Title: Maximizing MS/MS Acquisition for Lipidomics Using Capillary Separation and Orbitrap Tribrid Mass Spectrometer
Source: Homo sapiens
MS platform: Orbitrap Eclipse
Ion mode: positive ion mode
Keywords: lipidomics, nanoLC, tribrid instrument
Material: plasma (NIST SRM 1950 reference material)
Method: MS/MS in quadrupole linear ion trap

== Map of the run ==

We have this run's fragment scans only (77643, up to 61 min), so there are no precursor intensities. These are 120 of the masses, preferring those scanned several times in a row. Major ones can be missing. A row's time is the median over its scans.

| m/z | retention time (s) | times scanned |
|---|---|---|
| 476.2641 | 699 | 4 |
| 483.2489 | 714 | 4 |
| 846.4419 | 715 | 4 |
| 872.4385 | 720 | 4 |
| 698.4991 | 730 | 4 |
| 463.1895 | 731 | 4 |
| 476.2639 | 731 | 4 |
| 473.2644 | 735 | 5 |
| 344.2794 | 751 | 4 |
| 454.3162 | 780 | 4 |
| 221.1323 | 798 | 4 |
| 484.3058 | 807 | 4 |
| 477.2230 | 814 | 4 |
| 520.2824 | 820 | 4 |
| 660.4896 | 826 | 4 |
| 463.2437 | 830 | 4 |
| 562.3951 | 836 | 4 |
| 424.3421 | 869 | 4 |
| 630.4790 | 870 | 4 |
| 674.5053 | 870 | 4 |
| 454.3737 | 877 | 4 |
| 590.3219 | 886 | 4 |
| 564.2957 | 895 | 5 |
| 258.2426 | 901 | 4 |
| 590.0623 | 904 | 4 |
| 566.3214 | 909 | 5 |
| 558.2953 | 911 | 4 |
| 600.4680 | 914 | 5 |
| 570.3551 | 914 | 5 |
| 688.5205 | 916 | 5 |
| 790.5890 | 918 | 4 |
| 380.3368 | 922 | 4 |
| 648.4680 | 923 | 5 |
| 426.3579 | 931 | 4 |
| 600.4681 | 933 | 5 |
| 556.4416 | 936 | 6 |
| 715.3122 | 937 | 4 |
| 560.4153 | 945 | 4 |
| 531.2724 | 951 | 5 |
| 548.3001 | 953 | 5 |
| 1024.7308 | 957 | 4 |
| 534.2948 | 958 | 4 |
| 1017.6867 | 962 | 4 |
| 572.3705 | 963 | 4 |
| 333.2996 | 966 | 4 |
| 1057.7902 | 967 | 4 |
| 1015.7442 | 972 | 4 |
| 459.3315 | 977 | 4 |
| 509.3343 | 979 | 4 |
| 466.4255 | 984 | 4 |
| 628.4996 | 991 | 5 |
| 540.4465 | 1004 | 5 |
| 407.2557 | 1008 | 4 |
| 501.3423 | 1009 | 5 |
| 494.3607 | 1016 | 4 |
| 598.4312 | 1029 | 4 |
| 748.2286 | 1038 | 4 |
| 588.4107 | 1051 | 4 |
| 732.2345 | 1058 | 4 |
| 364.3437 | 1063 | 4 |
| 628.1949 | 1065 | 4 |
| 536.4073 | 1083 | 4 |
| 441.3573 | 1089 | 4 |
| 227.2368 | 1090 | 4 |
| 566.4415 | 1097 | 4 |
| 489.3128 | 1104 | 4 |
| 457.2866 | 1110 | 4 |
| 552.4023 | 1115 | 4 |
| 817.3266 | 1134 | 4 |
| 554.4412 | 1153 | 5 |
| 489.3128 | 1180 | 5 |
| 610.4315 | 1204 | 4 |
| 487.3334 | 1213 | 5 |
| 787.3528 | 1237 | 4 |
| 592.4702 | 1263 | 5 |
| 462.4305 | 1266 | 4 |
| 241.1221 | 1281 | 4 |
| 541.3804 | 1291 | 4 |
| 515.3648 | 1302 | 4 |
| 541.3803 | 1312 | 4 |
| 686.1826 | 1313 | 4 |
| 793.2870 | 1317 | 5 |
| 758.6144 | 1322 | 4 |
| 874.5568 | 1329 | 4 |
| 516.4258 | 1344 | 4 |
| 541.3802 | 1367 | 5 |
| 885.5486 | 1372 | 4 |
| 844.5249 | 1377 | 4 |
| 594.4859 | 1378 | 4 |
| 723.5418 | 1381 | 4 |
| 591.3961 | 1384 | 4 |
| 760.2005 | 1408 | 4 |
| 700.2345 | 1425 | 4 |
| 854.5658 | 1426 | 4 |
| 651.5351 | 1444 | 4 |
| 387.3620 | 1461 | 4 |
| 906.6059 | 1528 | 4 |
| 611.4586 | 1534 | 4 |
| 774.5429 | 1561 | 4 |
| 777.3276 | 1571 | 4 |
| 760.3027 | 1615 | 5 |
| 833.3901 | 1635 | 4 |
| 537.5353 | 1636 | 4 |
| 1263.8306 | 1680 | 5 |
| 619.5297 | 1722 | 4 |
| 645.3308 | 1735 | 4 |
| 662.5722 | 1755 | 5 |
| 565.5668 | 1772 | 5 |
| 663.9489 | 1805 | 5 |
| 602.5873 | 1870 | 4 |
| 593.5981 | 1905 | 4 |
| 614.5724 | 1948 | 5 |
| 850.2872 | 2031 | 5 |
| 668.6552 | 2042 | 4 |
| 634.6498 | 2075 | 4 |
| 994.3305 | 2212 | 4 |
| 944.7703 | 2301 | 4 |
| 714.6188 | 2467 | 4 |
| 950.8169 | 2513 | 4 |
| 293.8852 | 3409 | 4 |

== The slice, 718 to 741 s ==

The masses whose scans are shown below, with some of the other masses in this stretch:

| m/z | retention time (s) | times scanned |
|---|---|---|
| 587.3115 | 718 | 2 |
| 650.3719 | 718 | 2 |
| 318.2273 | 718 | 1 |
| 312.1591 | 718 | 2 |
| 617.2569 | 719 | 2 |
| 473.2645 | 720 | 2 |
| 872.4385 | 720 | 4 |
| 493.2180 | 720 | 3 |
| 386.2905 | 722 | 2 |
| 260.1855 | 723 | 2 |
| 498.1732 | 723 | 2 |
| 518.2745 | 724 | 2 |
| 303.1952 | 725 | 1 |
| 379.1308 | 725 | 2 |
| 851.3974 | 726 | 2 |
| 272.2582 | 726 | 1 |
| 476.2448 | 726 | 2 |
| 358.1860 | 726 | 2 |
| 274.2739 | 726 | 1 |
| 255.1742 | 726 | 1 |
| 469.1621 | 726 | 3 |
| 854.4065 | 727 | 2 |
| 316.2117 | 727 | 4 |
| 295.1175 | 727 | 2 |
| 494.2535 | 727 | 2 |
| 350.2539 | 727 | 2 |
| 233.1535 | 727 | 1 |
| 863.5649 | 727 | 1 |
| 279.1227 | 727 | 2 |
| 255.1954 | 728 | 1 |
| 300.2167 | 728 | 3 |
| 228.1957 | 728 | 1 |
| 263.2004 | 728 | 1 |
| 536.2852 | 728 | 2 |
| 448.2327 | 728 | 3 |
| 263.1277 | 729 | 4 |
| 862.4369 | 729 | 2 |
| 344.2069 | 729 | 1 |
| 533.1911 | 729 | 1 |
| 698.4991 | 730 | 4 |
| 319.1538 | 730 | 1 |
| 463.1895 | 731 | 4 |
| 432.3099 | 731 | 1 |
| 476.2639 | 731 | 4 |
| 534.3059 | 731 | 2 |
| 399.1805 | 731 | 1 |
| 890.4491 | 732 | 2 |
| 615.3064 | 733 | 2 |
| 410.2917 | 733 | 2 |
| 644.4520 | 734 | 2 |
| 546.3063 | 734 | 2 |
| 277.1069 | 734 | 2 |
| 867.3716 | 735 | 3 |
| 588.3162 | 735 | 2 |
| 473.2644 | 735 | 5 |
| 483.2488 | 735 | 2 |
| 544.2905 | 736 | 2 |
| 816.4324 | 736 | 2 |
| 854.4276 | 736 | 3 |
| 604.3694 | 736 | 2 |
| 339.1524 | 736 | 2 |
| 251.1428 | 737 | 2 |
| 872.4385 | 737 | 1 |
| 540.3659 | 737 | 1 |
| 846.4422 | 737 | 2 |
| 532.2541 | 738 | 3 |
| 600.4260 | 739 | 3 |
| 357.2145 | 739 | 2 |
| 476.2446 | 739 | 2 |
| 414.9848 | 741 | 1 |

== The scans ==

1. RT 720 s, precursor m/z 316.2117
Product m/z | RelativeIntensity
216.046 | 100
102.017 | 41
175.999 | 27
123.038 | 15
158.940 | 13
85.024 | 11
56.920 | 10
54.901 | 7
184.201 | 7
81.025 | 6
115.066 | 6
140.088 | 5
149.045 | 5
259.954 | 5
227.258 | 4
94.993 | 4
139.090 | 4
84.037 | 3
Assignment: Ion formula C16H30NO5+; adduct and structure open. A better scan would help confirm this. Some main peaks are unassigned, so the spectrum may be mixed.

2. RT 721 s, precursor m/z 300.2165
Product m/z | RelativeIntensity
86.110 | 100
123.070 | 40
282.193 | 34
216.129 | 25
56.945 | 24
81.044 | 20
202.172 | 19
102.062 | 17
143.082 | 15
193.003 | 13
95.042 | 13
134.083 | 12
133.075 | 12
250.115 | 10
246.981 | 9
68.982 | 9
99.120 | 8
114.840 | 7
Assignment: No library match. Formula: undetermined.

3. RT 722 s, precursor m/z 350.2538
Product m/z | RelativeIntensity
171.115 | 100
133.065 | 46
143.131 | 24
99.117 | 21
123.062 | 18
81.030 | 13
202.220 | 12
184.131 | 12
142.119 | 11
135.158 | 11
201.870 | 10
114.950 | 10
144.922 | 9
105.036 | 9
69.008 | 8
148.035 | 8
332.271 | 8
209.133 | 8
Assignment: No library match. Formula: undetermined.

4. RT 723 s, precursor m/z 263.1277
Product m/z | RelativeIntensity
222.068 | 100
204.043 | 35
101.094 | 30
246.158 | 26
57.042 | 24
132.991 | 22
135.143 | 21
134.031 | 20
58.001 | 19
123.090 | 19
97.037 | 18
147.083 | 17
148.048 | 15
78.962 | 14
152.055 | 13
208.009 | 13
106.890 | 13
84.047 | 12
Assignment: Ion formula probably C15H19O4+. A better scan would help confirm this. Some main peaks are unassigned, so the spectrum may be mixed.

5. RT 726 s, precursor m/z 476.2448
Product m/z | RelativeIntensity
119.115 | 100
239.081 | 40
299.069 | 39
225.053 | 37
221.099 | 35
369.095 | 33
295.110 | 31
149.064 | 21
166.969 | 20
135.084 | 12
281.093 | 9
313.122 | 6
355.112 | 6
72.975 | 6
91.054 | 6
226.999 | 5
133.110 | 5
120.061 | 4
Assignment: Likely siloxane background ion. A better scan would help confirm this.

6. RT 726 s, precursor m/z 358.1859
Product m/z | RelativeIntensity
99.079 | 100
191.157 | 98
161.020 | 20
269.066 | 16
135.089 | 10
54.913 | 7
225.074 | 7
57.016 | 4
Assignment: Ion formula C17H28NO7+; adduct and structure open. A better scan would help confirm this. Some main peaks are unassigned, so the spectrum may be mixed.

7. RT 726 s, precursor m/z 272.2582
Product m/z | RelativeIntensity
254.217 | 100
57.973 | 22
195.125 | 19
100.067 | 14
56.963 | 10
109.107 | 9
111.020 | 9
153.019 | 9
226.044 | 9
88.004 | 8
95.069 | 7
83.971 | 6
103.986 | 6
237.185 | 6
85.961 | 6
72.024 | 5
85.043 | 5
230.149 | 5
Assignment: Ion formula probably C16H34NO2+. Some main peaks are unassigned, so the spectrum may be mixed.

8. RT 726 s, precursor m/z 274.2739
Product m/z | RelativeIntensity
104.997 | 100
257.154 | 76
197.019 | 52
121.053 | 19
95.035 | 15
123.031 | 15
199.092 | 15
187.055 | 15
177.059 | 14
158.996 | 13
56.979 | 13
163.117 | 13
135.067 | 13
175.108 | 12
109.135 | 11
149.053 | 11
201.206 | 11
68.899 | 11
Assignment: Ion formula probably C16H36NO2+. Some main peaks are unassigned, so the spectrum may be mixed.

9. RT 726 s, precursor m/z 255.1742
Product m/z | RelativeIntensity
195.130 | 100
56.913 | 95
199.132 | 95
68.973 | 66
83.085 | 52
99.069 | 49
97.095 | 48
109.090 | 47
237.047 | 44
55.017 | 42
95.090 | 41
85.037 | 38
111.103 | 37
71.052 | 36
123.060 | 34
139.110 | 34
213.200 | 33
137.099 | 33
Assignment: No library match. Formula: undetermined.

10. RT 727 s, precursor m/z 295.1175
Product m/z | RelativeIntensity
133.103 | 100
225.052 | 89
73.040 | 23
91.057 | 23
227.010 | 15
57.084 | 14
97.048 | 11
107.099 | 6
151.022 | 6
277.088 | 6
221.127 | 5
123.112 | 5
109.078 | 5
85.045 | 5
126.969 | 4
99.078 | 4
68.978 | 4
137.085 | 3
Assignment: Likely siloxane background ion. A better scan would help confirm this.

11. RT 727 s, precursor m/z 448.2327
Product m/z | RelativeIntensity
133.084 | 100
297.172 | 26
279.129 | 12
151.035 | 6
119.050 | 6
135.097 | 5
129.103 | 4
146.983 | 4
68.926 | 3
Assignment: Ion formula probably C24H34NO7+. A better scan would help confirm this. Some main peaks are unassigned, so the spectrum may be mixed.

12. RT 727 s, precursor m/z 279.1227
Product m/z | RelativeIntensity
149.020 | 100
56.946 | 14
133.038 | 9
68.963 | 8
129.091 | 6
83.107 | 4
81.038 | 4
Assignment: Ion formula C15H19O5+; adduct and structure open. A better scan would help confirm this. Some main peaks are unassigned, so the spectrum may be mixed.

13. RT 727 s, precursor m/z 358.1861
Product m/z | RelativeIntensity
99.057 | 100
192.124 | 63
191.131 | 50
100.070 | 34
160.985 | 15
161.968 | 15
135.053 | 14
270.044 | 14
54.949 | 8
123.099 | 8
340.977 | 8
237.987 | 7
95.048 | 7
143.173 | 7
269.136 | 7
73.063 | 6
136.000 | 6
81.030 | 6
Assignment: Ion formula C17H28NO7+; adduct and structure open. A better scan would help confirm this. Some main peaks are unassigned, so the spectrum may be mixed.

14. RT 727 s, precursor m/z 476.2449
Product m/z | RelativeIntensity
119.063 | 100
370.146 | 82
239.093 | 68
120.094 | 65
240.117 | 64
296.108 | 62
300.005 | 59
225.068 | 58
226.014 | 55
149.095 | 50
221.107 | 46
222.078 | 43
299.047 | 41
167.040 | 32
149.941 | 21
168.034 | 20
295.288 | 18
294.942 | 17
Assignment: Likely siloxane background ion. A better scan would help confirm this.

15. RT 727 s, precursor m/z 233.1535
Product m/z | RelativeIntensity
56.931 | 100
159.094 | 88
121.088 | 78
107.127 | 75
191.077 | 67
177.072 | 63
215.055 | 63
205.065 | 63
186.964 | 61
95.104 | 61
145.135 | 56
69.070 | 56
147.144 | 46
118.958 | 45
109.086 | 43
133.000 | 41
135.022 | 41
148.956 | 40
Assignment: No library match. Formula: undetermined.

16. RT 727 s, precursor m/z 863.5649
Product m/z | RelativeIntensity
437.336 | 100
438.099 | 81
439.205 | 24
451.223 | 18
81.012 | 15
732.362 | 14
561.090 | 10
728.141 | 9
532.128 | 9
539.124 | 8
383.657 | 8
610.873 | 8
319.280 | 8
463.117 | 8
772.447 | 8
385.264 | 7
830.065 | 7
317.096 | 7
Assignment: Ion formula probably C50H80NaO10+.

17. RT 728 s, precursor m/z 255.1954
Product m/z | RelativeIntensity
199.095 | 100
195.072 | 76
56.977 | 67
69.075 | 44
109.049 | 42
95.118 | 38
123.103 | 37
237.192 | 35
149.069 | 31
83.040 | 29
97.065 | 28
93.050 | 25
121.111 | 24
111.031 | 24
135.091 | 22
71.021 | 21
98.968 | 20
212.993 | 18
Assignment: Ion formula probably C15H27O3+. Some main peaks are unassigned, so the spectrum may be mixed.

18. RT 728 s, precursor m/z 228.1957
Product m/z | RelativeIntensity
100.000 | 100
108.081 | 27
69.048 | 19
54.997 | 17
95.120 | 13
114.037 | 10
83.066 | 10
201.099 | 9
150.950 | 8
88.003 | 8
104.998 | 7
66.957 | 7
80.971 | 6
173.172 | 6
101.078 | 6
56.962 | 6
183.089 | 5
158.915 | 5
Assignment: Ion formula probably C13H26NO2+. Some main peaks are unassigned, so the spectrum may be mixed.

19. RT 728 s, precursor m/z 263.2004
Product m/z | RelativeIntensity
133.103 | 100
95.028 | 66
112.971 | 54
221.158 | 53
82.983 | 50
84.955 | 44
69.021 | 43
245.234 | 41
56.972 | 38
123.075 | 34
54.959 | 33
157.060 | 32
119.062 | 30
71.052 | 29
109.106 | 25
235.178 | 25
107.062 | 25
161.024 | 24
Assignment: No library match. Formula: undetermined.

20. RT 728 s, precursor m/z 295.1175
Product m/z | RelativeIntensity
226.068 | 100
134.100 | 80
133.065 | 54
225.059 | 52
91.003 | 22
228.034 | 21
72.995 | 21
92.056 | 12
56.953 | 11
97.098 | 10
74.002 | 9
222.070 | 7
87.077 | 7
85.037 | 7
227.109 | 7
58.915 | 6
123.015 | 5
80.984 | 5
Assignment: Likely siloxane background ion. A better scan would help confirm this.

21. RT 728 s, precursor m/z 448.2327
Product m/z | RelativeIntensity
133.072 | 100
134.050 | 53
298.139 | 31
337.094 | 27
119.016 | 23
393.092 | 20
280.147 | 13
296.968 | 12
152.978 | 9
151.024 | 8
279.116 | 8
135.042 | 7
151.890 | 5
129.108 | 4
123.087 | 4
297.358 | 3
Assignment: Ion formula probably C24H34NO7+. A better scan would help confirm this.

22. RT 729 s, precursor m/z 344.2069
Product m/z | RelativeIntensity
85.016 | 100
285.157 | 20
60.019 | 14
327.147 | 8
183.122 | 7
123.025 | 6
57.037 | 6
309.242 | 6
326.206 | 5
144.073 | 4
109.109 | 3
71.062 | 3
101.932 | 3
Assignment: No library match. Candidate ion formulas, none certain: C17H30NO6+, score 0.17.

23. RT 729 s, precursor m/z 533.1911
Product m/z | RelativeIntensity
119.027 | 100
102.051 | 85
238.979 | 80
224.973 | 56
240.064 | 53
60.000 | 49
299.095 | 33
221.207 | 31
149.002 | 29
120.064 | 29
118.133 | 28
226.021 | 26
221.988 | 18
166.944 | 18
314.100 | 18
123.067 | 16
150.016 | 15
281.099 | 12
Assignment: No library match. Formula: undetermined.

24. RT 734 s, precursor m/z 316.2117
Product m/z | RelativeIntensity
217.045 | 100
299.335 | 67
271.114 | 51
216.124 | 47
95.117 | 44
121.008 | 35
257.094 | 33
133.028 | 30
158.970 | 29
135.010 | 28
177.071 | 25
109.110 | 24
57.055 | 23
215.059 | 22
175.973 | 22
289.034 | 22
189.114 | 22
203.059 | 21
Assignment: Ion formula C16H30NO5+; adduct and structure open. A better scan would help confirm this. Some main peaks are unassigned, so the spectrum may be mixed.

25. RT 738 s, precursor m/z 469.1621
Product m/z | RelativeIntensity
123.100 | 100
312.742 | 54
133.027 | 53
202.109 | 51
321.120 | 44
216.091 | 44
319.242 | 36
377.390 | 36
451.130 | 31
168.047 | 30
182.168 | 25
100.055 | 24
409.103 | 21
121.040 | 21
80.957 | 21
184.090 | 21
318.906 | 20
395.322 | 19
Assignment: Ion formula probably C24H30KO7+. Another ion of the same compound would help confirm this.

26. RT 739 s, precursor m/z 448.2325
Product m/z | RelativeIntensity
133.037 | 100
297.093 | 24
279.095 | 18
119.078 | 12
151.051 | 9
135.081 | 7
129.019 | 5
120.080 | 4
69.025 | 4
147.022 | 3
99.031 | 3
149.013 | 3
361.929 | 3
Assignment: Ion formula C24H34NO7+; adduct and structure open. A better scan would help confirm this.
Peaks:
  135.081 C9H11O+

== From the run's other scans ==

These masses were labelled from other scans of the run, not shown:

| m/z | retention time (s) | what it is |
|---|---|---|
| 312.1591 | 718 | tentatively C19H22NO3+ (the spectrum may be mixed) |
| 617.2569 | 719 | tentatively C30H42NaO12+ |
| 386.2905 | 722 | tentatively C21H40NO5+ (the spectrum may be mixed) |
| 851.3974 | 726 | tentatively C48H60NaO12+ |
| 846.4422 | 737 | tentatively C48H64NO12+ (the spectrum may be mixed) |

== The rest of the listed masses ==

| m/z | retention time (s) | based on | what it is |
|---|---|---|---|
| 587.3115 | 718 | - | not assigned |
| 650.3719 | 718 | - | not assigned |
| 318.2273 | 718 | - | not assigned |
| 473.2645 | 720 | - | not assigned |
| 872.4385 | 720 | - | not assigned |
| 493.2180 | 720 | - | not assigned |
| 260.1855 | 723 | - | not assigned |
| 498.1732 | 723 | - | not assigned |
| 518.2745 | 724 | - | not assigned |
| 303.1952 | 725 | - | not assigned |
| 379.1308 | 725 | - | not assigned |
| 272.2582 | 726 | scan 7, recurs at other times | tentatively C16H34NO2+ (the spectrum may be mixed) (perhaps background, or a peak's tail) |
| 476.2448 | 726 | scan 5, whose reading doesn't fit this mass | not assigned |
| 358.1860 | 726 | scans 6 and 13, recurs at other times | probably C17H28NO7+ (the spectrum may be mixed) (perhaps background, or a peak's tail) |
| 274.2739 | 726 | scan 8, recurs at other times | tentatively C16H36NO2+ (the spectrum may be mixed) (perhaps background, or a peak's tail) |
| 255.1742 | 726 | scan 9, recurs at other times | not assigned (perhaps background, or a peak's tail) |
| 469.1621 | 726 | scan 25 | tentatively C24H30KO7+ |
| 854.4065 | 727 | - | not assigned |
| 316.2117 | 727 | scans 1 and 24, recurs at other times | probably C16H30NO5+ (the spectrum may be mixed) (perhaps background, or a peak's tail) |
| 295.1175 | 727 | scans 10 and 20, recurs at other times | probably a siloxane background ion (perhaps background, or a peak's tail) |
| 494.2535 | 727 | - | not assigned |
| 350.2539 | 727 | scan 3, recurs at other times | not assigned (perhaps background, or a peak's tail) |
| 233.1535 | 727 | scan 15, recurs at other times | not assigned (perhaps background, or a peak's tail) |
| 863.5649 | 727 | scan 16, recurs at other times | tentatively C50H80NaO10+ (perhaps background, or a peak's tail) |
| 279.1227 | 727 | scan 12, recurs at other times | probably C15H19O5+ (the spectrum may be mixed) (perhaps background, or a peak's tail) |
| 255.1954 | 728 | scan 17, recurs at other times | tentatively C15H27O3+ (the spectrum may be mixed) (perhaps background, or a peak's tail) |
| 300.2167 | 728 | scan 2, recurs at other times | not assigned (perhaps background, or a peak's tail) |
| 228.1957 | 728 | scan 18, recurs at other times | tentatively C13H26NO2+ (the spectrum may be mixed) (perhaps background, or a peak's tail) |
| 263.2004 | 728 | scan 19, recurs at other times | not assigned (perhaps background, or a peak's tail) |
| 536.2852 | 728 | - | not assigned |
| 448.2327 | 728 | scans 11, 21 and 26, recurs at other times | tentatively C24H34NO7+ (the spectrum may be mixed) (perhaps background, or a peak's tail) |
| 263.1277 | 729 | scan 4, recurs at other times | tentatively C15H19O4+ (the spectrum may be mixed) (perhaps background, or a peak's tail) |
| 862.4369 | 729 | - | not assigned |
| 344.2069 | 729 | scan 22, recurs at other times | not assigned (perhaps background, or a peak's tail) |
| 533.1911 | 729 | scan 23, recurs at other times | not assigned (perhaps background, or a peak's tail) |
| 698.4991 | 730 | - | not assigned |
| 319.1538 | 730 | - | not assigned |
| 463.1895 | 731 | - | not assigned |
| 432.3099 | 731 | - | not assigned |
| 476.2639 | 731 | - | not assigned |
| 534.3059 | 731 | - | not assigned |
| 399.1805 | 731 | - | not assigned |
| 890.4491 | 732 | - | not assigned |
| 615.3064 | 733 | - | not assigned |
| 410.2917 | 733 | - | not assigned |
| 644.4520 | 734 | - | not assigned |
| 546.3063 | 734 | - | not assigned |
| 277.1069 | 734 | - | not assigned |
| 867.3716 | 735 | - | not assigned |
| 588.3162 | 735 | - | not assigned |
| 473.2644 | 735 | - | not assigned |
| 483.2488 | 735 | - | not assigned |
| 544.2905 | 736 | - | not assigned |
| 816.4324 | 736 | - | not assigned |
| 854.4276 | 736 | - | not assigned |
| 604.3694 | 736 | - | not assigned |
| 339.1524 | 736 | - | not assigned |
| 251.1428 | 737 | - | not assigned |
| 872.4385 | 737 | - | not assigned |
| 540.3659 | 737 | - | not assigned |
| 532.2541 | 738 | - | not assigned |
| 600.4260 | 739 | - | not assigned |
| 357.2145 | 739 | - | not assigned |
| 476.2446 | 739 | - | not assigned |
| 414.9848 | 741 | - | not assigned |